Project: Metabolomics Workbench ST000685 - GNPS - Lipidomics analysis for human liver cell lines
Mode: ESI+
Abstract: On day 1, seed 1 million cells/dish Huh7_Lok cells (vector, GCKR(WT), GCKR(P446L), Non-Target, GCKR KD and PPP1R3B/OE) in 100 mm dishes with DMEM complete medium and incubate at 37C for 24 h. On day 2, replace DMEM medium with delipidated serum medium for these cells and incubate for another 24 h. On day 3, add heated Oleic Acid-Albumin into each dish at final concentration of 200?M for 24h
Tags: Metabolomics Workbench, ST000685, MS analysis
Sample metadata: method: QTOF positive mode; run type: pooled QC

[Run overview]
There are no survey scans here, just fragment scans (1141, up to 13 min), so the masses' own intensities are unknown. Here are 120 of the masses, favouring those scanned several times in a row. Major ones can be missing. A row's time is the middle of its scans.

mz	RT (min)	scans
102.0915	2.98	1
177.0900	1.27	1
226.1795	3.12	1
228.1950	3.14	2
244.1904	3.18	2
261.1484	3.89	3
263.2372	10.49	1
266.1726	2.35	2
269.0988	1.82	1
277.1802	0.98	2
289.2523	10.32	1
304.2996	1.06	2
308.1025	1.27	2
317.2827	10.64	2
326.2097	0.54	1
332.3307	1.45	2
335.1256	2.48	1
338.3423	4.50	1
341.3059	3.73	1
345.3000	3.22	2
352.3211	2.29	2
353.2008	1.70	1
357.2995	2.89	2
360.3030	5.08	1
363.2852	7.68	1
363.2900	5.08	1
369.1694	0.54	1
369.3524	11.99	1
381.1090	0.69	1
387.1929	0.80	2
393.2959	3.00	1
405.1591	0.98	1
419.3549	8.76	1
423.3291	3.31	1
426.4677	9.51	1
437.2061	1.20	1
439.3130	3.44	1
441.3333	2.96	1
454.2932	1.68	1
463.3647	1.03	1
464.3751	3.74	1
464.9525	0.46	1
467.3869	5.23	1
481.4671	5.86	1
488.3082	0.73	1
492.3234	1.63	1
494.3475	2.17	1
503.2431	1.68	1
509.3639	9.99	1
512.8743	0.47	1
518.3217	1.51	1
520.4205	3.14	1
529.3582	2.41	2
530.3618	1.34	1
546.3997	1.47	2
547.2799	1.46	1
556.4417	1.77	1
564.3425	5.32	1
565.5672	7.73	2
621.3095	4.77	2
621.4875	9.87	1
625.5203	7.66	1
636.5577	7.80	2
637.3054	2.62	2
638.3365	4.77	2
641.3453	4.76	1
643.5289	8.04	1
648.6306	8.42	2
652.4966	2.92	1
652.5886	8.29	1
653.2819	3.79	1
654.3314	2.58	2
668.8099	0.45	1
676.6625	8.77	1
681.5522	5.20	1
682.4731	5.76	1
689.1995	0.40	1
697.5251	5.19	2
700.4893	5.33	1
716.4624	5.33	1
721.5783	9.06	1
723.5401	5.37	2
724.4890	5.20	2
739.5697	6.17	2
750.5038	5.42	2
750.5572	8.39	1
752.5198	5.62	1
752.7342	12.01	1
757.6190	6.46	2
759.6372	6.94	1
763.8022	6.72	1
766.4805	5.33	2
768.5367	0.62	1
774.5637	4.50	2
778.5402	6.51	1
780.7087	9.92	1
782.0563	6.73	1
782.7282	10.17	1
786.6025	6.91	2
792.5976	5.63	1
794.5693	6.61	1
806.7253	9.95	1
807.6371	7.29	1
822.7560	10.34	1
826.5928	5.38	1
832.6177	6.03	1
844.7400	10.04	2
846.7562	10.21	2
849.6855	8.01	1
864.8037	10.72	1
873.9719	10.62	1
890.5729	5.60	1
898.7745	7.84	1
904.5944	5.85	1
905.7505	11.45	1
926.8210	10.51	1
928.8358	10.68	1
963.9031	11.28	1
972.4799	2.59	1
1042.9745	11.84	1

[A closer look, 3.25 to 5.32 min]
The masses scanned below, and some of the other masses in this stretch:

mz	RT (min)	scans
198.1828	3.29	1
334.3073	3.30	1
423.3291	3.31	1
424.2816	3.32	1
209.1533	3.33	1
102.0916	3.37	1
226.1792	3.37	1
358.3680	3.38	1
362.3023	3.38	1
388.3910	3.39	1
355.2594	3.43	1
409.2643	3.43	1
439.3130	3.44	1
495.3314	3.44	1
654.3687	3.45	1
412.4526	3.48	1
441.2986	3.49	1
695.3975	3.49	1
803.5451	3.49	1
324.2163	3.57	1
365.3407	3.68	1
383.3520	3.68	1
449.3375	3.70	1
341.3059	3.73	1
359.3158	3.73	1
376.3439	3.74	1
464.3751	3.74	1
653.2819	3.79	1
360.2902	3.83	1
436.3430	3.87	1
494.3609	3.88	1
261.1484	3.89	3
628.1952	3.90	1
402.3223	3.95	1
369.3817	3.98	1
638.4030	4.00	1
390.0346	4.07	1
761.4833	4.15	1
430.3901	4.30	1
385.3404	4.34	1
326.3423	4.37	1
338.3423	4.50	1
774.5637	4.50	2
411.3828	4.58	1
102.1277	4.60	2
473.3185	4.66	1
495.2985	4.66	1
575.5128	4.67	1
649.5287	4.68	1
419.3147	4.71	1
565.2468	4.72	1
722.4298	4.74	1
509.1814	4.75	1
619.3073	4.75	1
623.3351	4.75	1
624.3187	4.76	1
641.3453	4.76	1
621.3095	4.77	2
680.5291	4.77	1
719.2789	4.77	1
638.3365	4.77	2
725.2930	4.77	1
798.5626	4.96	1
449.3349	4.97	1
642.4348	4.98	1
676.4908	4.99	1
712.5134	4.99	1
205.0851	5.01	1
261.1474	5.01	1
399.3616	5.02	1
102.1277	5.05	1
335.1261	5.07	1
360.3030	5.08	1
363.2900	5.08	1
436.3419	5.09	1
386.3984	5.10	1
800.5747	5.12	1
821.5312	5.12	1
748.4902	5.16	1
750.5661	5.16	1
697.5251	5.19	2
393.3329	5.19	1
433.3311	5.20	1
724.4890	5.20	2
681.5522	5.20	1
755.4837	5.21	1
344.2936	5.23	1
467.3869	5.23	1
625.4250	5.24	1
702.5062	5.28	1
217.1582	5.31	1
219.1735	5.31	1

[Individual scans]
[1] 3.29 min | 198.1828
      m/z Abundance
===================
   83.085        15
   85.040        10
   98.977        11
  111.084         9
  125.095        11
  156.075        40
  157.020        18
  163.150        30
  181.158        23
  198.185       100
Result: Fragments with one fitting formula: 83.085 C6H11+.

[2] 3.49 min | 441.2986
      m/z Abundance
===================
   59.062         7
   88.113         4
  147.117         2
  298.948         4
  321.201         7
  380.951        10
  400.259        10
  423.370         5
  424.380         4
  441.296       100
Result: Tentative composition C23H46KO5+. Another ion of the same compound would help confirm this.

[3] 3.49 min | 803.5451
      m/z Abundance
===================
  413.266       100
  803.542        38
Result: Tentative composition C48H76NaO8+. Estimated probability 0.89.

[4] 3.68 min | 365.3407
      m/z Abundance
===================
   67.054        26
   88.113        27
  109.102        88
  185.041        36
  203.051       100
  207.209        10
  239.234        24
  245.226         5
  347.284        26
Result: Tentative composition C24H45O2+. Another ion of the same compound would help confirm this.

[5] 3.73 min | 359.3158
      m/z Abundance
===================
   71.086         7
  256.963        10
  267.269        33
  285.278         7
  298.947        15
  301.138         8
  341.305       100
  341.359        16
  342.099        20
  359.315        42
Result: A weak lead: MG 18:0, C21H42O4, [M+H]+. This scan alone may not settle the call. Estimated probability 0.57.
Peaks: m/z 71.086 C5H11+; m/z 267.269 C18H35O+ (C3H8O3 lost); m/z 285.278 C18H37O2+ (C3H6O2 lost); m/z 341.305 C21H41O3+ (H2O lost); m/z 359.315 C21H43O4+ (precursor)

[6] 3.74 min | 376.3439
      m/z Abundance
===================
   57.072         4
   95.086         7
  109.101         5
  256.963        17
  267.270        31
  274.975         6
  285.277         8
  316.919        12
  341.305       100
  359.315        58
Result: Comes out with scan 5, and together they fit one molecule, C21H42O4, as [M+H]+ there and [M+NH4]+ here. So this ion is probably C21H46NO4+.
Peaks: m/z 95.086 C7H11+; m/z 109.101 C8H13+; m/z 267.270 C18H35O+; m/z 285.277 C18H37O2+ (C3H9NO2 lost); m/z 341.305 C21H41O3+ (H2O + NH3 lost); m/z 359.315 C21H43O4+ (NH3 lost)

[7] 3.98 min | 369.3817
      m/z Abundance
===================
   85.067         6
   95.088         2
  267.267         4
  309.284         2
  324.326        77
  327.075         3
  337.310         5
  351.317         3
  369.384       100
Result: Likely Stearamidopropyl dimethylamine, CCCCCCCCCCCCCCCCCC(=O)NCCCN(C)C or a close isomer (C23H48N2O, [M+H]+). Estimated probability 0.72. Class: Fatty Acyls. This scan alone may not settle the call.
Peaks: m/z 267.267 C18H35O+; m/z 324.326 C21H42NO+ (C2H7N lost); m/z 369.384 C23H49N2O+ (precursor)

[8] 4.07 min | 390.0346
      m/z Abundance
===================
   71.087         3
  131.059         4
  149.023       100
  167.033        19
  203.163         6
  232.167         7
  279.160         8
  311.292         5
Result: Candidate ion formulas, none certain: C10H14N3NaO10P+ 0.13.

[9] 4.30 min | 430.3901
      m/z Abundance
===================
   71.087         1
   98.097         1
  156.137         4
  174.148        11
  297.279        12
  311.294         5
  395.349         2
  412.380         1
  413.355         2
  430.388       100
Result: Ion C25H52NO4+, likely [M+H]+ of C25H51NO4; structure open. Estimated probability 0.95. Class: Fatty Acyls.
Peaks: m/z 71.087 C5H11+; m/z 98.097 C6H12N+; m/z 156.137 C9H18NO+; m/z 174.148 C9H20NO2+; m/z 297.279 C19H37O2+; m/z 311.294 C20H39O2+; m/z 395.349 C25H47O3+ (H2O + NH3 lost); m/z 412.380 C25H50NO3+ (H2O lost); m/z 430.388 C25H52NO4+ (precursor)
Candidates for C25H51NO4 [M+H]+, with the chance of each: CCCCCCCCCCCCCCCC(=O)OC(C)CN(CC(C)O)CC(C)O (in silico) 0.17; something else 0.83

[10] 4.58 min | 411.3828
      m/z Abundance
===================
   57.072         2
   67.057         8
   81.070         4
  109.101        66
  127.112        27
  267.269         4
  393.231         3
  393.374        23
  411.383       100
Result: The ion is C26H51O3+. Estimated probability 1.00. Class: Fatty Acyls.
Peaks: m/z 81.070 C6H9+; m/z 109.101 C8H13+; m/z 127.112 C8H15O+; m/z 267.269 C18H35O+; m/z 393.374 C26H49O2+ (H2O lost); m/z 411.383 C26H51O3+ (precursor)

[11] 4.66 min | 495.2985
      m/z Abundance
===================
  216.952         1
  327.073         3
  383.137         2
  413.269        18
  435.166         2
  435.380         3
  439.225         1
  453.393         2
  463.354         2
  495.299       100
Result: The ion is C29H45NaO3P+. Another ion of the same compound would help confirm this.

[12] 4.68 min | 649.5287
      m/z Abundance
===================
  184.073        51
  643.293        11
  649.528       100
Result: SM 30:0;O2, C35H73N2O6P, [M+H]+; sphingomyelin by its class-specific fragments.
Peaks: m/z 184.073 C5H15NO4P+; m/z 649.528 C35H74N2O6P+ (precursor)

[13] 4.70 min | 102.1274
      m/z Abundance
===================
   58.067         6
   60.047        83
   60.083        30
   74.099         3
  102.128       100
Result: Tentative composition C6H16N+.

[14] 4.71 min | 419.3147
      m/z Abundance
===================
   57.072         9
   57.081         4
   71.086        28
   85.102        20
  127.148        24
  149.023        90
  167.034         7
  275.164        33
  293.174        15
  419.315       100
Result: Likely Diisononyl phthalate, CC(C)CCCCCCOC(=O)c1ccccc1C(=O)OCCCCCCC(C)C or a close isomer (C26H42O4, [M+H]+). Estimated probability 0.76. Class: Benzene and substituted derivatives.
Peaks: m/z 71.086 C5H11+; m/z 85.102 C6H13+; m/z 127.148 C9H19+; m/z 149.023 C8H5O3+; m/z 167.034 C8H7O4+; m/z 275.164 C17H23O3+; m/z 293.174 C17H25O4+; m/z 419.315 C26H43O4+ (precursor)

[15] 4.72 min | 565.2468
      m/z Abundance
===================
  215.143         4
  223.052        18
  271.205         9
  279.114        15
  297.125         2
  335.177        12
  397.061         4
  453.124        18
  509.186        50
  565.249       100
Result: Tentative composition C29H43O7P2+. Estimated probability 0.58.
Peaks: m/z 215.143 C15H19O+; m/z 223.052 C11H12O3P+; m/z 271.205 C19H27O+; m/z 297.125 C15H22O4P+; m/z 397.061 C17H19O7P2+; m/z 453.124 C21H27O7P2+; m/z 509.186 C25H35O7P2+ (C4H8 lost); m/z 565.249 C29H43O7P2+ (precursor)

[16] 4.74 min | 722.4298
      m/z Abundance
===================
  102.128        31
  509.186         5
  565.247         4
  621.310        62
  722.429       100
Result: Fragments with one fitting formula: 102.128 C6H16N+. Candidate ion formulas, none certain: C35H64NO14+ 0.09.

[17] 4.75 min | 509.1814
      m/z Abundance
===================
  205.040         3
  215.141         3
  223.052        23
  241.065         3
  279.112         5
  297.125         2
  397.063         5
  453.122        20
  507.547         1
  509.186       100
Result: Likely metal adduct ion. Estimated probability 0.66.

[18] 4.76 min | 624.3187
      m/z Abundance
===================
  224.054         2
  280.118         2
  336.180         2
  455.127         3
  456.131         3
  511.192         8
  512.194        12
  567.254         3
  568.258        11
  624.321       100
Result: Precursor ion composition C34H39FN9O2+; no structure assigned.
Peaks: m/z 456.131 C22H15FN9O2+; m/z 512.194 C26H23FN9O2+; m/z 568.258 C30H31FN9O2+ (C4H8 lost); m/z 624.321 C34H39FN9O2+ (precursor)

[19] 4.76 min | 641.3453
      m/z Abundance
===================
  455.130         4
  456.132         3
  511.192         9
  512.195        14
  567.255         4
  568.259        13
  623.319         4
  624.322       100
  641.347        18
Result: Candidate ion formulas, none certain: C35H49N2O9+ 0.28.

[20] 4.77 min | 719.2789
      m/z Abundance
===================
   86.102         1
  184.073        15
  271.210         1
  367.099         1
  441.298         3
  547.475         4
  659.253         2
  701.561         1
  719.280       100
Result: Mass differences fit C2H4O2 to 659.253. Candidate ion formulas, none certain: C32H47O18+ 0.19.

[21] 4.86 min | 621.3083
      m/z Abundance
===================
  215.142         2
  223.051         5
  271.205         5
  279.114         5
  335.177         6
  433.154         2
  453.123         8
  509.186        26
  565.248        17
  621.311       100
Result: Ion C33H51O7P2+, likely [M+H]+ of C33H50O7P2; structure open. Estimated probability 0.94. Class: Benzene and substituted derivatives.
Peaks: m/z 215.142 C15H19O+; m/z 271.205 C19H27O+; m/z 433.154 C19H31O7P2+; m/z 453.123 C21H27O7P2+; m/z 509.186 C25H35O7P2+; m/z 565.248 C29H43O7P2+ (C4H8 lost); m/z 621.311 C33H51O7P2+ (precursor)

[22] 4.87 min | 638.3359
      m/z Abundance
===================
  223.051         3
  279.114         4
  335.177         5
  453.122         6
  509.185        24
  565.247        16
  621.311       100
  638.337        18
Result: Elutes with scan 21, and the two masses fit one molecule, C33H50O7P2, as [M+H]+ there and [M+NH4]+ here. The ion is then C33H54NO7P2+.
Peaks: m/z 453.122 C21H27O7P2+; m/z 509.185 C25H35O7P2+; m/z 565.247 C29H43O7P2+ (C4H11N lost); m/z 621.311 C33H51O7P2+ (NH3 lost); m/z 638.337 C33H54NO7P2+ (precursor)
Candidates for C33H50O7P2 [M+NH4]+, with the chance of each: CC(C)(C)c1ccc(OP2OCC3(CO2)COP(=O)(Oc2ccc(C(C)(C)C)cc2C(C)(C)C)OC3)c(C(C)(C)C)c1 0.39; something else 0.61

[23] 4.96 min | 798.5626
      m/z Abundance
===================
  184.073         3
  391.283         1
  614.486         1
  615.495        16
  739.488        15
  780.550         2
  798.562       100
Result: Likely the lipid PC 34:1;O (C42H82NO9P, [M+Na]+). Estimated probability 0.82.
Peaks: m/z 739.488 C39H73NaO9P+ (C3H9N lost); m/z 780.550 C42H80NNaO8P+ (H2O lost); m/z 798.562 C42H82NNaO9P+ (precursor)

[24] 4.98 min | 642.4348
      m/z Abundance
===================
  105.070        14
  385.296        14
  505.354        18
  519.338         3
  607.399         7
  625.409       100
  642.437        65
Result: Tentative composition C38H60NO7+. Estimated probability 0.51.
Peaks: m/z 105.070 C8H9+; m/z 385.296 C22H41O5+; m/z 505.354 C30H49O6+; m/z 607.399 C38H55O6+ (H2O + NH3 lost); m/z 625.409 C38H57O7+ (NH3 lost); m/z 642.437 C38H60NO7+ (precursor)
Candidates for C38H56O7 [M+NH4]+, with the chance of each: CCCCCCCCCCCCCCCC(=O)OCC(O)C1OC(c2ccc(C)cc2)OC2COC(c3ccc(C)cc3)OC21 (in silico) 0.10; something else 0.90

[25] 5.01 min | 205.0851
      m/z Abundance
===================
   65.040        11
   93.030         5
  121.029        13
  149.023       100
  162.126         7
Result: Likely Monobutyl phthalate, CCCCOC(=O)c1ccccc1C(=O)O or a close isomer (C12H14O4, [M+H-H2O]+). Estimated probability 0.85. Class: Benzene and substituted derivatives.
Peaks: m/z 121.029 C7H5O2+ (C5H8O lost); m/z 149.023 C8H5O3+ (C4H8 lost)
Candidates for C12H14O4 [M+H-H2O]+, with the chance of each: Monobutyl phthalate, CCCCOC(=O)c1ccccc1C(=O)O 0.40; something else 0.60

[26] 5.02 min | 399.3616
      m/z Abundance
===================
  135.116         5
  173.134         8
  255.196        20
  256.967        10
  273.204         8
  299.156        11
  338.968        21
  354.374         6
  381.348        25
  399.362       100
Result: Ion C28H47O+, likely [M+H]+ of C28H46O; structure open.

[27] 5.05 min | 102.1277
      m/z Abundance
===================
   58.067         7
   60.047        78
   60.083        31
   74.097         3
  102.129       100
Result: Tentative composition C6H16N+.

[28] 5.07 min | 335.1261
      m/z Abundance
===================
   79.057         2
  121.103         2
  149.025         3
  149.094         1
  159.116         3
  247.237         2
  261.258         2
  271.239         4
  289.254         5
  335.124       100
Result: The ion is C19H20NaO4+. Another ion of the same compound would help confirm this.

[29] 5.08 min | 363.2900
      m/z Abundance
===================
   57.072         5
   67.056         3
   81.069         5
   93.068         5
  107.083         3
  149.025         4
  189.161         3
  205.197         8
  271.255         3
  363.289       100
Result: Tentative composition C23H39O3+.

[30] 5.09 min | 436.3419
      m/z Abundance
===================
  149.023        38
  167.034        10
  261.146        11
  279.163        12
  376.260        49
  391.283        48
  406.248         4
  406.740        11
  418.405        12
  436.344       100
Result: Mass differences fit C2H7N to 391.283.

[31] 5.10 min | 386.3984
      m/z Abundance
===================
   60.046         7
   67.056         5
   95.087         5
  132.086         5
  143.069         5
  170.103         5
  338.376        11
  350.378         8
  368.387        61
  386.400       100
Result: Tentative composition C24H52NO2+. Estimated probability 0.76.
Peaks: m/z 338.376 C23H48N+ (CH4O2 lost); m/z 350.378 C24H48N+ (2 H2O lost); m/z 368.387 C24H50NO+ (H2O lost); m/z 386.400 C24H52NO2+ (precursor)

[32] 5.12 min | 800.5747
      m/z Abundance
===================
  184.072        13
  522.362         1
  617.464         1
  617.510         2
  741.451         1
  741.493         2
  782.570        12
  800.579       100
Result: Likely the lipid PC 36:3;O (C44H82NO9P, [M+H]+). Estimated probability 0.82.
Peaks: m/z 184.072 C5H15NO4P+; m/z 782.570 C44H81NO8P+ (H2O lost); m/z 800.579 C44H83NO9P+ (precursor)

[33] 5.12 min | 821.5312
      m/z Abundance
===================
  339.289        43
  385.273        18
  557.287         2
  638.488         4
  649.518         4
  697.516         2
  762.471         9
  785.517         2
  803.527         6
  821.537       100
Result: Tentative composition C46H78O10P+.
Peaks: m/z 339.289 C21H39O3+; m/z 557.287 C28H46O9P+; m/z 697.516 C40H74O7P+; m/z 803.527 C46H76O9P+ (H2O lost); m/z 821.537 C46H78O10P+ (precursor)

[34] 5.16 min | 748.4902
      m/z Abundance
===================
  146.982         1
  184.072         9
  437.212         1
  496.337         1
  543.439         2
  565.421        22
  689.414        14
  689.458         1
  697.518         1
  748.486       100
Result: Ion C40H72NNaO8P+, likely [M+Na]+ of C40H72NO8P; structure open. Estimated probability 0.95. Class: Glycerophospholipids.
Peaks: m/z 146.982 C2H5NaO4P+; m/z 689.414 C37H63NaO8P+ (C3H9N lost); m/z 689.458 C40H66O7P+; m/z 748.486 C40H72NNaO8P+ (precursor)

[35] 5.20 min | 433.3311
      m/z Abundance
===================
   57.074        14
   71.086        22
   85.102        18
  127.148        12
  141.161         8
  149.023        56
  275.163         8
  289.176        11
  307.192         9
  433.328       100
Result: Ion C27H45O4+, likely [M+H]+ of C27H44O4; structure open. Estimated probability 1.00. Class: Benzene and substituted derivatives.
Peaks: m/z 71.086 C5H11+; m/z 85.102 C6H13+; m/z 127.148 C9H19+; m/z 149.023 C8H5O3+; m/z 275.163 C17H23O3+; m/z 307.192 C18H27O4+; m/z 433.328 C27H45O4+ (precursor)

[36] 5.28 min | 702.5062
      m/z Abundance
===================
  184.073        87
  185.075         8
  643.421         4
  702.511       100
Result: PC 30:2, C38H72NO8P, [M+H]+; phosphatidylcholine by its class-specific fragments.
Peaks: m/z 184.073 C5H15NO4P+; m/z 702.511 C38H73NO8P+ (precursor)

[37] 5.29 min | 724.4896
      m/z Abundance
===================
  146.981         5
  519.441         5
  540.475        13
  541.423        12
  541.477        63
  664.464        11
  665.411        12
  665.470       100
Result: Appears at about the same time as scan 36, and together they fit one molecule, C38H72NO8P, as [M+H]+ there and [M+Na]+ here. That would make the ion C38H72NNaO8P+.
Peaks: m/z 146.981 C2H5NaO4P+; m/z 664.464 C36H68NNaO6P+ (C2H4O2 lost); m/z 665.411 C35H63NaO8P+ (C3H9N lost)

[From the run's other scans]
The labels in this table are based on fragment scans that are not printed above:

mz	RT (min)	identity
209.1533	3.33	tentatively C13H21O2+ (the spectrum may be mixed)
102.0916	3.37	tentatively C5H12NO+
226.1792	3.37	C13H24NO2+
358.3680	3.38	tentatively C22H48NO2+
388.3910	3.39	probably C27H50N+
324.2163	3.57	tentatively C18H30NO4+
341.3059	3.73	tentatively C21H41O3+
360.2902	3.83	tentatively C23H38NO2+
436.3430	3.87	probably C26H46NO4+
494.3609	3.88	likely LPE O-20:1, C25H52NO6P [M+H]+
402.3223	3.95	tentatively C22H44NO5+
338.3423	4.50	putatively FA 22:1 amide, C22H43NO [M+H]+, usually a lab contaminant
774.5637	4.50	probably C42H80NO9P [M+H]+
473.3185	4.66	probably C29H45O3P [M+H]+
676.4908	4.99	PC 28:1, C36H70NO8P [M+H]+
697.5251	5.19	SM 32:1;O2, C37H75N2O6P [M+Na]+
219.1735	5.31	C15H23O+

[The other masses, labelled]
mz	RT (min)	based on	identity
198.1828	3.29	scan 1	unassigned
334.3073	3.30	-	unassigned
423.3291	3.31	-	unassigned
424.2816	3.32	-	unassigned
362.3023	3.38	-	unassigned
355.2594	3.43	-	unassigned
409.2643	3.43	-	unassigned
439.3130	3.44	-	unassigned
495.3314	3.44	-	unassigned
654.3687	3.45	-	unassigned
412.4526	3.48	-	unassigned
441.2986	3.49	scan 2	tentatively C23H46KO5+
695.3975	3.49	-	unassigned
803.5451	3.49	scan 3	tentatively C48H76NaO8+
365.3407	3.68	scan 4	tentatively C24H45O2+
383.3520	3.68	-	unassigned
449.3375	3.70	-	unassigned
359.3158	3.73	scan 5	tentatively MG 18:0, C21H42O4 [M+H]+
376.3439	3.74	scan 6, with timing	probably [M+NH4]+ of the molecule that gives 359.3158 (tentatively MG 18:0)
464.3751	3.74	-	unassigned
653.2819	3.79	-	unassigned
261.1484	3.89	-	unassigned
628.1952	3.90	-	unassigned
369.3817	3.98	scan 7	likely Stearamidopropyl dimethylamine or an isomer, C23H48N2O [M+H]+, usually a lab contaminant
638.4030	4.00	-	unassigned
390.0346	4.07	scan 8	unassigned
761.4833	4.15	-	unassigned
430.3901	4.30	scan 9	probably C25H51NO4 [M+H]+
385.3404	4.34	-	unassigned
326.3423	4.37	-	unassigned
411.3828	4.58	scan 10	C26H51O3+
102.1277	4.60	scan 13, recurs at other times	tentatively C6H16N+ (perhaps background, or a peak's tail)
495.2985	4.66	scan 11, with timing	probably [M+Na]+ of the molecule that gives 473.3185 (C29H45O3P)
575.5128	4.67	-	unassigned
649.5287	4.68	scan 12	SM 30:0;O2, C35H73N2O6P [M+H]+
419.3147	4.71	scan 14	likely Diisononyl phthalate or an isomer, C26H42O4 [M+H]+, usually a lab contaminant
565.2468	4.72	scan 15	tentatively C29H43O7P2+
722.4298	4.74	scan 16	unassigned
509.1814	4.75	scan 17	probably a metal adduct ion
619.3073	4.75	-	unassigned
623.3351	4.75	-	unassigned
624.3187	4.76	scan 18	C34H39FN9O2+
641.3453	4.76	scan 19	unassigned
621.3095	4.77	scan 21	probably C33H50O7P2 [M+H]+
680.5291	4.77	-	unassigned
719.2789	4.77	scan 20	unassigned
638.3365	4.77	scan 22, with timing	probably [M+NH4]+ of the molecule that gives 621.3095 (C33H50O7P2)
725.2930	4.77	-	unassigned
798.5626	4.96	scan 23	likely PC 34:1;O, C42H82NO9P [M+Na]+
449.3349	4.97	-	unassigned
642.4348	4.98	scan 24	tentatively C38H60NO7+
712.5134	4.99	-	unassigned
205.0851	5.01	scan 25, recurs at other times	likely Monobutyl phthalate or an isomer, C12H14O4 [M+H-H2O]+, usually a lab contaminant (perhaps background, or a peak's tail)
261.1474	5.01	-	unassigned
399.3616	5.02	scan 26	probably C28H46O [M+H]+
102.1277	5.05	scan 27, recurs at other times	tentatively C6H16N+ (perhaps background, or a peak's tail)
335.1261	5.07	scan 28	probably C19H20NaO4+
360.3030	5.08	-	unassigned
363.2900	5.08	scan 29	tentatively C23H39O3+
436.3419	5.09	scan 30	unassigned
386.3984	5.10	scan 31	tentatively C24H52NO2+
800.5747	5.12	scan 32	likely PC 36:3;O, C44H82NO9P [M+H]+
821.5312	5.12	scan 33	tentatively C46H78O10P+
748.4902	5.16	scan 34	probably C40H72NO8P [M+Na]+
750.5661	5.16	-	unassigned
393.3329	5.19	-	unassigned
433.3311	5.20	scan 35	probably C27H44O4 [M+H]+
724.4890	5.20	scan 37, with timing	probably [M+Na]+ of the molecule that gives 702.5062 (PC 30:2)
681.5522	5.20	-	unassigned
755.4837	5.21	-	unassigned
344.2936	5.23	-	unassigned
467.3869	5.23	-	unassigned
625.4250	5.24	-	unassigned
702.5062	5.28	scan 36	PC 30:2, C38H72NO8P [M+H]+
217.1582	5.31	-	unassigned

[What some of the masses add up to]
- At 3.73 min, 2 masses probably come from one molecule, tentatively MG 18:0 (C21H42O4): 359.3158 [M+H]+ and 376.3439 [M+NH4]+.
- At 4.66 min, 2 masses probably come from one molecule, C29H45O3P: 473.3185 [M+H]+ and 495.2985 [M+Na]+.
- At 4.77 min, 2 masses probably come from one molecule, C33H50O7P2: 621.3095 [M+H]+ and 638.3365 [M+NH4]+.
- At 5.28 min, 2 masses probably come from one molecule, PC 30:2 (C38H72NO8P): 702.5062 [M+H]+ and 724.4890 [M+Na]+.